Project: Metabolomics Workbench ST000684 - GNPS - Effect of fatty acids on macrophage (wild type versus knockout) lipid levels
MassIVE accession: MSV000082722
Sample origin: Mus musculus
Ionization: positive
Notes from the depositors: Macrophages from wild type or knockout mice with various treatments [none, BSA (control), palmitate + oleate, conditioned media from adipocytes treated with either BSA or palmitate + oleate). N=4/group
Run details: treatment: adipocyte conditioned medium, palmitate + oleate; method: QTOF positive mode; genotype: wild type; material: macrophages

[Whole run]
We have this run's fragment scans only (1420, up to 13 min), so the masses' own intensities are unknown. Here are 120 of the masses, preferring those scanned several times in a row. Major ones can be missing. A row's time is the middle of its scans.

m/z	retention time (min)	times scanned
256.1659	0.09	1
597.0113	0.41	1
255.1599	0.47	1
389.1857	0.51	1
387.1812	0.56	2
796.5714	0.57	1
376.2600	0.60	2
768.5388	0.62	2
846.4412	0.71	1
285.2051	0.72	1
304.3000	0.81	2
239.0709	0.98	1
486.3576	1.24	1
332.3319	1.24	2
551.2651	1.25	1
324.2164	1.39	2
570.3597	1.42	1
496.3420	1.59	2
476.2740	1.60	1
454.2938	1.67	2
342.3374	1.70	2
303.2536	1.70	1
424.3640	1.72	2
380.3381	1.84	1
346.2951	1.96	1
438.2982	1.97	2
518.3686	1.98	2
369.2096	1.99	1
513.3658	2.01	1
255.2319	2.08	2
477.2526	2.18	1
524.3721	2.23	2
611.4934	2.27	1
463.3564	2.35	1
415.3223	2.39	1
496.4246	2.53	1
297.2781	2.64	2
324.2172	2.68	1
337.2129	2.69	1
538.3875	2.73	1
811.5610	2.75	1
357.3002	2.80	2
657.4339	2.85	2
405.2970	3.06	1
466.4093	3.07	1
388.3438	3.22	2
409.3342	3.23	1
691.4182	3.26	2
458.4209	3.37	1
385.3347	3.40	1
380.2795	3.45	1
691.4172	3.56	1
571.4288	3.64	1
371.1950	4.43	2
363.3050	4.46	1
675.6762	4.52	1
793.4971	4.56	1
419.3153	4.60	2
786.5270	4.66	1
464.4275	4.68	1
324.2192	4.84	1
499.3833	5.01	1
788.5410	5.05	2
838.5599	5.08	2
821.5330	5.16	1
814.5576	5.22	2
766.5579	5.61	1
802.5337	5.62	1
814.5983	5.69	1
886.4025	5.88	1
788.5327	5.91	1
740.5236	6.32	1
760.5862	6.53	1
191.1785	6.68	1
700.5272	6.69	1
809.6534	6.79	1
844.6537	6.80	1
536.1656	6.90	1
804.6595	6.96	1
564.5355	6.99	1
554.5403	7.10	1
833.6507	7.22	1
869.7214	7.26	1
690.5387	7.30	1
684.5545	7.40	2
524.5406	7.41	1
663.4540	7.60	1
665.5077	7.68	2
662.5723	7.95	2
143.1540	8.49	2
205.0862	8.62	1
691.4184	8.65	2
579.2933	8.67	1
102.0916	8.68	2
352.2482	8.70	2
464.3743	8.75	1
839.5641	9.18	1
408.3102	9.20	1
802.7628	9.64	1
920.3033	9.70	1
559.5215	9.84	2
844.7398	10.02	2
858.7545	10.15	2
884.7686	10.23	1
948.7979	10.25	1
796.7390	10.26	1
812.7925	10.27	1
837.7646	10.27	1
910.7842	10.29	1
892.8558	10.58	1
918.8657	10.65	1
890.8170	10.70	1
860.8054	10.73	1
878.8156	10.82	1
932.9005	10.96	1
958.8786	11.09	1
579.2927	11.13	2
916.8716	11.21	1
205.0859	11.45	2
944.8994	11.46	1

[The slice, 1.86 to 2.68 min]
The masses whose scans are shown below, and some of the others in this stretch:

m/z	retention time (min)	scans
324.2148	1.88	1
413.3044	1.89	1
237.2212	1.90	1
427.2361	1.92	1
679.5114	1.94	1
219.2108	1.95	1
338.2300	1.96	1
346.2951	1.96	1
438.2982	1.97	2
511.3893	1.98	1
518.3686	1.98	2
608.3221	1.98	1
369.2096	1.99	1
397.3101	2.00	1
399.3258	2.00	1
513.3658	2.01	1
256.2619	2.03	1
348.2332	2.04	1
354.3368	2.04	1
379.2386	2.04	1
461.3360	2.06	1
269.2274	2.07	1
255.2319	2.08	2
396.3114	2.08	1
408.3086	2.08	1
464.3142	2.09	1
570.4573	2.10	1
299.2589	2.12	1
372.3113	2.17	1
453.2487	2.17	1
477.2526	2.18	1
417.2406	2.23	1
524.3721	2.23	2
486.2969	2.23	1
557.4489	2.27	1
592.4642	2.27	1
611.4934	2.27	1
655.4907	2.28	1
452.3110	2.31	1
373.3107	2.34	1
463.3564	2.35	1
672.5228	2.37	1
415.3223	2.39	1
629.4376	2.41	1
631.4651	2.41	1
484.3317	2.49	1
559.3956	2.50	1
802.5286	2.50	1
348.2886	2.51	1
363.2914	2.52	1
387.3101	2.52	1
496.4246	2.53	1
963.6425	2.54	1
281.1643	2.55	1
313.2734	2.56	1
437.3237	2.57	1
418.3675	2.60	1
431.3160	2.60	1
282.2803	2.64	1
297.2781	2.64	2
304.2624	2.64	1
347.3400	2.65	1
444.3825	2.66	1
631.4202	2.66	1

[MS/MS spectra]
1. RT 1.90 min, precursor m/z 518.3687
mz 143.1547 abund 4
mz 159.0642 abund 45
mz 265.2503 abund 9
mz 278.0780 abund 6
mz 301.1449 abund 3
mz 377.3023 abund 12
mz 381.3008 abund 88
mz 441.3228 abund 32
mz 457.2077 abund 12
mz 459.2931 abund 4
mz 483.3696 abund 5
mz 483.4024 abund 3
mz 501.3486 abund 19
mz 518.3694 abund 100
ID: C27H52NO8+; most likely C27H48O8 as [M+NH4]+. No structure assigned. This scan alone may not settle the call. Estimated probability 0.92.
Structure candidates for C27H48O8 [M+NH4]+, most likely first: 0.16 2,3-diacetyloxypropyl 12-acetyloxyoctadecanoate, CCCCCCC(CCCCCCCCCCC(=O)OCC(COC(C)=O)OC(C)=O)OC(C)=O | 0.11 2,3-diacetyloxypropyl 9-acetyloxyoctadecanoate, CCCCCCCCCC(CCCCCCCC(=O)OCC(COC(C)=O)OC(C)=O)OC(C)=O | 0.08 2,3-diacetyloxypropyl 10-acetyloxyoctadecanoate, CCCCCCCCC(CCCCCCCCC(=O)OCC(COC(C)=O)OC(C)=O)OC(C)=O | 0.07 1,3-diacetyloxypropan-2-yl 9-acetyloxyoctadecanoate, CCCCCCCCCC(CCCCCCCC(=O)OC(COC(C)=O)COC(C)=O)OC(C)=O | 0.06 1,3-diacetyloxypropan-2-yl 12-acetyloxyoctadecanoate, CCCCCCC(CCCCCCCCCCC(=O)OC(COC(C)=O)COC(C)=O)OC(C)=O | 0.52 other
Fragment ions: 518.3694 = precursor | 459.2931 = C24H43O8+ | 441.3228 = C25H45O6+ | 381.3008 = C23H41O4+ | 159.0642 = C7H11O4+

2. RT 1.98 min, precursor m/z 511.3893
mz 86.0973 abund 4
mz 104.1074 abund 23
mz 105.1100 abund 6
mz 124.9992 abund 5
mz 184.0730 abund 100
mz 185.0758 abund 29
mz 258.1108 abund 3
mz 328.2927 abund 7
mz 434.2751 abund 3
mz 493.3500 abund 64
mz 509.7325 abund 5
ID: C25H56N2O6P+; most likely C25H52NO6P as [M+NH4]+. No structure assigned. Estimated probability 0.75. Likely class: Glycerophospholipids.
Fragment ions: 184.0730 = C5H15NO4P+ | 124.9992 = C2H6O4P+ | 104.1074 = C5H14NO+

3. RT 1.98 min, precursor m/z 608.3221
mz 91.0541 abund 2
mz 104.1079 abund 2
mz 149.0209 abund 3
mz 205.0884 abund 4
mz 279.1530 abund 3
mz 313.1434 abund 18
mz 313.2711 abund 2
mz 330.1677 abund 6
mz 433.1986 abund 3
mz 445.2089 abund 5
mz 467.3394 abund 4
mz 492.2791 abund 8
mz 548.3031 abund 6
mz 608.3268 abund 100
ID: Losses from the precursor: C2H4O2 to 548.3031. By mass alone: 91.0541 C7H7+.

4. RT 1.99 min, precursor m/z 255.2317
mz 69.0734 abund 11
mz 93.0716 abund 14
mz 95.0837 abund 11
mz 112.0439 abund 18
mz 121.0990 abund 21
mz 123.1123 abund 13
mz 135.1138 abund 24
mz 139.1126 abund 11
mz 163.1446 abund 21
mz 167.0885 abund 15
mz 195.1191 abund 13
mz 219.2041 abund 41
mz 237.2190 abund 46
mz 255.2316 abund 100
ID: Composition C16H31O2+; not identified further.

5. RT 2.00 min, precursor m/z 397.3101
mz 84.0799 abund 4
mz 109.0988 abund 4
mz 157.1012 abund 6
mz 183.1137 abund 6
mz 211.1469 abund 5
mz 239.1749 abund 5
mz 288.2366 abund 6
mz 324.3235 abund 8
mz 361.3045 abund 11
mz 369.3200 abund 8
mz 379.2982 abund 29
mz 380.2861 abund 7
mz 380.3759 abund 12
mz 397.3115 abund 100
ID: Losses from the precursor: H2O to 379.2982. By mass alone: 157.1012 C12H13+, 84.0799 C5H10N+.

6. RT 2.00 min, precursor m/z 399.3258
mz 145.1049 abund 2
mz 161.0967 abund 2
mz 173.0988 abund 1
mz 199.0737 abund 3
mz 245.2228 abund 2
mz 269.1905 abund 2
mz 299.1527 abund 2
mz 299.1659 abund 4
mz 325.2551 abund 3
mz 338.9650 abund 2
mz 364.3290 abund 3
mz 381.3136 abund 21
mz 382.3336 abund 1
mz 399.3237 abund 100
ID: Composition C27H43O2+; not identified further. Estimated probability 0.97. Likely class: Steroids and steroid derivatives.
Structure candidates, most likely first: 0.27 Calcitriol, C=C1C(=CC=C2CCCC3(C)C2CCC3C(C)CCCC(C)(C)O)CC(O)CC1O as [M+H-H2O]+ | 0.11 Tacalcitol, C=C1C(=CC=C2CCCC3(C)C2CCC3C(C)CCC(O)C(C)C)CC(O)CC1O as [M+H-H2O]+ | 0.09 9,10-seco-5,7,10(19),22-cholestatetraene-1,3-diol, C=C1C(=CC=C2CCCC3(C)C2CCC3C(C)C=CCC(C)C)CC(O)CC1O as [M+H]+ | 0.06 CC(C)CCCC(C)C1CCC2C3=CC=C4CC(O)C5OC5C4(C)C3CCC21C as [M+H]+ | 0.47 other
Fragment ions: 399.3237 = precursor | 381.3136 = C27H41O+ | 269.1905 = C19H25O+ | 161.0967 = C11H13O+

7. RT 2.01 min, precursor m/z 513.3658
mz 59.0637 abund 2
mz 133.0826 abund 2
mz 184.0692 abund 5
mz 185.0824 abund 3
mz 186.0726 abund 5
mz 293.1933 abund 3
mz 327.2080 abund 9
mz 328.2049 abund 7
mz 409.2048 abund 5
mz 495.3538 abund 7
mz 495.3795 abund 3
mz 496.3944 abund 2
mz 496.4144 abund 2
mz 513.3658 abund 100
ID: Losses from the precursor: H2O to 495.3538.

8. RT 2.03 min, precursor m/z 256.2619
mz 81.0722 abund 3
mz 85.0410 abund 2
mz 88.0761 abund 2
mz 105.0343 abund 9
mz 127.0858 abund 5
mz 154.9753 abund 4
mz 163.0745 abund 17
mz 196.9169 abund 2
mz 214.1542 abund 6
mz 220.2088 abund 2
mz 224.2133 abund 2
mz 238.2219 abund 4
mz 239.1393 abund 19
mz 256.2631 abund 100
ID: By mass alone: 88.0761 C4H10NO+.

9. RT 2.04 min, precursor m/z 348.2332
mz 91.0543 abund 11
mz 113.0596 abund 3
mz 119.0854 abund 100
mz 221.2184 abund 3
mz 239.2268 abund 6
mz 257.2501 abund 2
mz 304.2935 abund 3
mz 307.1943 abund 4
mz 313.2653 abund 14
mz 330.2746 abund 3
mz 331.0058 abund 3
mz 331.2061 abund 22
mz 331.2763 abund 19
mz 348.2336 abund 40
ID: Losses from the precursor: NH3 to 331.2061. Candidate ion formulas, none certain: C24H30NO+ 0.93. If right, neutral C24H29NO, [M+H]+. If C24H30NO+: assigned ions: 331.2061 C24H27O+, 119.0854 C9H11+, 91.0543 C7H7+.

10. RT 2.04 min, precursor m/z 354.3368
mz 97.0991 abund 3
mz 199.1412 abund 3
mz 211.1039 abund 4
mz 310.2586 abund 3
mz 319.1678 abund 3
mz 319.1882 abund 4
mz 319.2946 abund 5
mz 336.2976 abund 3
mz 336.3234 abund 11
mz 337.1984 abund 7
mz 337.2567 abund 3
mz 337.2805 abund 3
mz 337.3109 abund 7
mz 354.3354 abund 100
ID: Ion formula probably C22H44NO2+.

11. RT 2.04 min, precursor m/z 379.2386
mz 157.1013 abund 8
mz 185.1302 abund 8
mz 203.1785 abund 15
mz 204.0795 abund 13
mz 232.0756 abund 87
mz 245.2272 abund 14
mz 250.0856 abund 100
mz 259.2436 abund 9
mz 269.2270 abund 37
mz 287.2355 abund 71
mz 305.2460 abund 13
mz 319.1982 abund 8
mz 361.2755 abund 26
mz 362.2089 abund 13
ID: Tentatively Octocrylene, CCCCC(CC)COC(=O)C(C#N)=C(c1ccccc1)c1ccccc1 (C24H27NO2, [M+NH4]+).

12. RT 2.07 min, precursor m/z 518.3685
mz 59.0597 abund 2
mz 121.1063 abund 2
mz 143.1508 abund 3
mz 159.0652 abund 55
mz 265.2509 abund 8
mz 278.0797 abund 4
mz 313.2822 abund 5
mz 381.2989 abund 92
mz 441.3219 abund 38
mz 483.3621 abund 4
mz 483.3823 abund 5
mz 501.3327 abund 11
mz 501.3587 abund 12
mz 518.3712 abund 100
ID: [M+NH4]+ of C27H48O8; a weak lead is 2,3-diacetyloxypropyl 12-acetyloxyoctadecanoate, CCCCCCC(CCCCCCCCCCC(=O)OCC(COC(C)=O)OC(C)=O)OC(C)=O or something close to it. Estimated probability 0.52.
Structure candidates for C27H48O8 [M+NH4]+, most likely first: 0.39 2,3-diacetyloxypropyl 12-acetyloxyoctadecanoate, CCCCCCC(CCCCCCCCCCC(=O)OCC(COC(C)=O)OC(C)=O)OC(C)=O | 0.07 1,3-diacetyloxypropan-2-yl 12-acetyloxyoctadecanoate, CCCCCCC(CCCCCCCCCCC(=O)OC(COC(C)=O)COC(C)=O)OC(C)=O | 0.04 2,3-diacetyloxypropyl 10-acetyloxyoctadecanoate, CCCCCCCCC(CCCCCCCCC(=O)OCC(COC(C)=O)OC(C)=O)OC(C)=O | 0.50 other
Fragment ions: 518.3712 = precursor | 441.3219 = C25H45O6+ | 381.2989 = C23H41O4+ | 265.2509 = C18H33O+ | 159.0652 = C7H11O4+

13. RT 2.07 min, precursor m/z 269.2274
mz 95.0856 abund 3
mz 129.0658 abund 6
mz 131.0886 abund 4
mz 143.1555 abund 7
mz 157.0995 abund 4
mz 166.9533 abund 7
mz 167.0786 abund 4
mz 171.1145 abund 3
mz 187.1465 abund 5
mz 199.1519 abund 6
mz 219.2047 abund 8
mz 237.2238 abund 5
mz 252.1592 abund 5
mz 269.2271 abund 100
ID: Ion formula probably C20H29+. May be an in-source fragment.

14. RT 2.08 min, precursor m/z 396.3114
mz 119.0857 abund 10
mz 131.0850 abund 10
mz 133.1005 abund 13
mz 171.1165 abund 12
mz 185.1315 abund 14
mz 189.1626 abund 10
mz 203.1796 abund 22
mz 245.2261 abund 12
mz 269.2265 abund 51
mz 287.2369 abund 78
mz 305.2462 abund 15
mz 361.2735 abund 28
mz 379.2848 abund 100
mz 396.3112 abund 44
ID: Composition C23H42NO4+; not identified further. Estimated probability 1.00. Likely class: Glycerolipids.
Fragment ions: 396.3112 = precursor | 379.2848 = C23H39O4+ | 361.2735 = C23H37O3+ | 305.2462 = C20H33O2+ | 287.2369 = C20H31O+ | 269.2265 = C20H29+ | 245.2261 = C18H29+ | 203.1796 = C15H23+ | 189.1626 = C14H21+ | 185.1315 = C14H17+ | 171.1165 = C13H15+ | 133.1005 = C10H13+ | 131.0850 = C10H11+ | 119.0857 = C9H11+

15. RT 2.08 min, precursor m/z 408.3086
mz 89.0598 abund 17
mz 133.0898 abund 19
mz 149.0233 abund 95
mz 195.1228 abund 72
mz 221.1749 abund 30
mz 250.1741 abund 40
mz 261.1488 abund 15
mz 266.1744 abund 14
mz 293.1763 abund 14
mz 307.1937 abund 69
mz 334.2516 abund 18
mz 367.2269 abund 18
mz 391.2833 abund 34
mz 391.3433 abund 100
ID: Losses from the precursor: NH3 to 391.2833. By mass alone: 89.0598 C4H9O2+. Commonly read as 89.0598 (polyethylene glycol unit), though other structures fit.

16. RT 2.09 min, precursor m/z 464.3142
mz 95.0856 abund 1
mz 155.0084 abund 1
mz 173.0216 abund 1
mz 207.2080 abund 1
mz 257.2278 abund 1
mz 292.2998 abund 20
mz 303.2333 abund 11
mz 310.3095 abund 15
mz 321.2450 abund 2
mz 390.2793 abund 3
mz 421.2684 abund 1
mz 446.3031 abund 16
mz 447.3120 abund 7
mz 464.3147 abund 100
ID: Composition C23H47NO6P+; not identified further. Estimated probability 0.98. Likely class: Glycerophospholipids.
Fragment ions: 464.3147 = precursor | 446.3031 = C23H45NO5P+ | 310.3095 = C20H40NO+ | 303.2333 = C20H31O2+ | 292.2998 = C20H38N+

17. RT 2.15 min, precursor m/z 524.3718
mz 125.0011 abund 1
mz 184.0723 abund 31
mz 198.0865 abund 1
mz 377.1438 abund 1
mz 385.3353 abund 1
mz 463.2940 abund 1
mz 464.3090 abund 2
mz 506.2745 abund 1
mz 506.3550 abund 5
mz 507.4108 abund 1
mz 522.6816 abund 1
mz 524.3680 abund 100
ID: Composition C26H55NO7P+; not identified further. Estimated probability 0.97. Likely class: Glycerophospholipids. This scan alone may not settle the call.
Fragment ions: 524.3680 = precursor | 184.0723 = C5H15NO4P+

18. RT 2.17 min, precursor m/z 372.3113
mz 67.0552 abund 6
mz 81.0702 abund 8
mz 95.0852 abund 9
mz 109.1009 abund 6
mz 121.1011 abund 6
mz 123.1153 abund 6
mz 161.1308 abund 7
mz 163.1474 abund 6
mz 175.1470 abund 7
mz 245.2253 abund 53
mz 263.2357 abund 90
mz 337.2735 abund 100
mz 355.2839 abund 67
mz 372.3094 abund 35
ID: Composition C21H42NO4+; not identified further. Estimated probability 1.00. Likely class: Fatty Acyls.
Fragment ions: 372.3094 = precursor | 355.2839 = C21H39O4+ | 337.2735 = C21H37O3+ | 263.2357 = C18H31O+ | 245.2253 = C18H29+ | 175.1470 = C13H19+ | 163.1474 = C12H19+ | 121.1011 = C9H13+ | 109.1009 = C8H13+ | 95.0852 = C7H11+ | 81.0702 = C6H9+

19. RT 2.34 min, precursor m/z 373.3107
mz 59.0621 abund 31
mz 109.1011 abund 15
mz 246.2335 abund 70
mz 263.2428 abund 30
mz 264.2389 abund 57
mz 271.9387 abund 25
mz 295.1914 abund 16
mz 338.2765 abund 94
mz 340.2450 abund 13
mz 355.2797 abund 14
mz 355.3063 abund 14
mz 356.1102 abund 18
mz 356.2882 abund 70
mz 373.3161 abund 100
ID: By mass alone: 109.1011 C8H13+.

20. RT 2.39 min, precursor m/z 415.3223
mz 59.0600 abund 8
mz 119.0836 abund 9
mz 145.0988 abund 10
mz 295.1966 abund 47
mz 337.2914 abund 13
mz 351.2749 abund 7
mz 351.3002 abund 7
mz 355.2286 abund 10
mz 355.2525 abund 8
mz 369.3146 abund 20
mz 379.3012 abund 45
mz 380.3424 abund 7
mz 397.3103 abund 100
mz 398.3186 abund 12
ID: Losses from the precursor: H2O to 397.3103, 2 H2O to 379.3012. By mass alone: 59.0600 C2H7N2+.

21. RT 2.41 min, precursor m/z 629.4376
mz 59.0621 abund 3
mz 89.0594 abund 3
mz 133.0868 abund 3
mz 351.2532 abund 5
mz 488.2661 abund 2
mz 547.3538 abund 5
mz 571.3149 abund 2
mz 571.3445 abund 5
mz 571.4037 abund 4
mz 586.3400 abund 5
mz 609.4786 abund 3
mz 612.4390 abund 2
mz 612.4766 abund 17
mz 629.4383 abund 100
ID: By mass alone: 133.0868 C6H13O3+, 89.0594 C4H9O2+. Commonly read as 133.0868 (polyethylene glycol unit), 89.0594 (polyethylene glycol unit), though other structures fit.

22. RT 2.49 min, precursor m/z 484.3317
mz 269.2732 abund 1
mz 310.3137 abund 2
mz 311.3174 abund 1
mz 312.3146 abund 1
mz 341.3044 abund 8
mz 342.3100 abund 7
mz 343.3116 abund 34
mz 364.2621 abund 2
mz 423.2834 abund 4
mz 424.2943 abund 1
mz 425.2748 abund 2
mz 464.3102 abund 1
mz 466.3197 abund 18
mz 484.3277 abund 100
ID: Losses from the precursor: H2O to 466.3197, C2H8NO4P to 343.3116.

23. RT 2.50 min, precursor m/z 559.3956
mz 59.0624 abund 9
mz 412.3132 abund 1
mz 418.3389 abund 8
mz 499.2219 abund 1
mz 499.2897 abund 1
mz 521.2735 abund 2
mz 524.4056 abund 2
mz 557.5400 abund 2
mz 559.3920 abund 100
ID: Ion formula probably C29H55N2O8+. This ion alone may not settle the call.

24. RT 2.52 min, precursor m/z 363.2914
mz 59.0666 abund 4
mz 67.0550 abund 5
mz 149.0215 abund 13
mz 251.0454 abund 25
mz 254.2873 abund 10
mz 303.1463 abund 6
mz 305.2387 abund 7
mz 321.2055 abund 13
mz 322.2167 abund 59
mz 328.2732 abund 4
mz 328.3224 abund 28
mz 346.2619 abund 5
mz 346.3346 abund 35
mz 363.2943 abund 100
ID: By mass alone: 67.0550 C5H7+.

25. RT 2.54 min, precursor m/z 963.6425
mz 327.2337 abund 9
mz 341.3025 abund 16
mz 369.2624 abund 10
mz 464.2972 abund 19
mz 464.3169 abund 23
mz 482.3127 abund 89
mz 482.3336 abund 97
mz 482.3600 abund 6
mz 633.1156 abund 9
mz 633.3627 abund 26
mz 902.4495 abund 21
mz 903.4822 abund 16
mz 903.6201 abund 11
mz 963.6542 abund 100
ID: Composition C46H97N2O14P2+; not identified further. This scan alone may not settle the call. Estimated probability 0.92.
Fragment ions: 903.6201 = C44H93N2O12P2+ | 464.3169 = C30H42NO3+ | 369.2624 = C21H37O5+

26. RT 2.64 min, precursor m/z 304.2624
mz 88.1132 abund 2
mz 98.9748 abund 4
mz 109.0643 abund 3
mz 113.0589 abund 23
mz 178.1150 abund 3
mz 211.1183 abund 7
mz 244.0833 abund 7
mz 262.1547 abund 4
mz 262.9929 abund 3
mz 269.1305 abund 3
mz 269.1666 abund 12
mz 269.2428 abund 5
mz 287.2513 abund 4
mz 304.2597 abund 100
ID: Ion formula probably C18H35NNaO+. This ion alone may not settle the call.

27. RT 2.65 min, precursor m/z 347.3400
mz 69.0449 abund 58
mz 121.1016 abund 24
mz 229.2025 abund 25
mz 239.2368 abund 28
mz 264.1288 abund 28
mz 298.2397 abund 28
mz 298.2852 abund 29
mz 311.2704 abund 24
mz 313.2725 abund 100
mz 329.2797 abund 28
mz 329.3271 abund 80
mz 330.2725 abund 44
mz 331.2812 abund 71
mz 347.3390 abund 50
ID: By mass alone: 121.1016 C9H13+, 69.0449 C3H5N2+.

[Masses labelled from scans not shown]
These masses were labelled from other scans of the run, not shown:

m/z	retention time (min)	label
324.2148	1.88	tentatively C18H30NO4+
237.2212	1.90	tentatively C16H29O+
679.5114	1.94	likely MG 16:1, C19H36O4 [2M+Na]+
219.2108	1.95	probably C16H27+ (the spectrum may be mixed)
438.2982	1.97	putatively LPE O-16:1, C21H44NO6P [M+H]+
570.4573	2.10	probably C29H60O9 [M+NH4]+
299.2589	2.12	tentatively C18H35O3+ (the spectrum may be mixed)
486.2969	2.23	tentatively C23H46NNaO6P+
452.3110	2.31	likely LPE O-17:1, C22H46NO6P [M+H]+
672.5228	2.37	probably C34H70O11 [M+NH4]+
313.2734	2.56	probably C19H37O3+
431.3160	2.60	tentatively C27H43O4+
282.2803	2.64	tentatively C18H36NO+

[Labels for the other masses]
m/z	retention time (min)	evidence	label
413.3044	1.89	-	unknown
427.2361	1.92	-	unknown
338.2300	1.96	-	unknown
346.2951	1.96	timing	probably [M+NH4]+ of the molecule that gives 679.5114 (likely MG 16:1)
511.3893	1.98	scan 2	probably C25H52NO6P [M+NH4]+
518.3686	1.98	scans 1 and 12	tentatively 2,3-diacetyloxypropyl 12-acetyloxyoctadecanoate or an isomer, C27H48O8 [M+NH4]+
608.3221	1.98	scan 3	unknown
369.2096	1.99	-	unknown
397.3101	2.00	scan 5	unknown
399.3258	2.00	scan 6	C27H43O2+
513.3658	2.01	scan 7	unknown
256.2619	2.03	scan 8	unknown
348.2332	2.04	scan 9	unknown
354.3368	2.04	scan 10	tentatively C22H44NO2+
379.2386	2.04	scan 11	tentatively Octocrylene, C24H27NO2 [M+NH4]+, usually a lab contaminant
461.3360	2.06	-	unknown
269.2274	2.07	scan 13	tentatively C20H29+
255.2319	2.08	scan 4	probably C16H31O2+
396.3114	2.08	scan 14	C23H42NO4+
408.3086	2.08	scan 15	unknown
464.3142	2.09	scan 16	C23H47NO6P+
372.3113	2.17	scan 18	C21H42NO4+
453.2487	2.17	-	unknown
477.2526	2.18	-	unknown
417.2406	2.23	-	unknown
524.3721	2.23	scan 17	probably C26H55NO7P+
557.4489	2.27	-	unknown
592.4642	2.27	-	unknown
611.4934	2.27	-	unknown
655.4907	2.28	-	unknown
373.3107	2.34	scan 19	unknown
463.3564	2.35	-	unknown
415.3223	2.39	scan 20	unknown
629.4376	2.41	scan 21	unknown
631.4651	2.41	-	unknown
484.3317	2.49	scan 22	unknown
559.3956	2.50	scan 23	tentatively C29H55N2O8+
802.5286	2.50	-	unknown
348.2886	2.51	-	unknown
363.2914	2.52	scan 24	unknown
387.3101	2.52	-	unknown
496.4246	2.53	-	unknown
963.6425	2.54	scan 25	probably C46H97N2O14P2+
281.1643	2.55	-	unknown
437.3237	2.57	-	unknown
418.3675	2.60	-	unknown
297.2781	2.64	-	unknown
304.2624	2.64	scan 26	tentatively C18H35NNaO+
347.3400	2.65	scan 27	unknown
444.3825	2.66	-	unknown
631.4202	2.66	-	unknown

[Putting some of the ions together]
- At 1.94 min, 2 masses probably come from one molecule, likely MG 16:1 (C19H36O4): 679.5114 [2M+Na]+ and 346.2951 [M+NH4]+.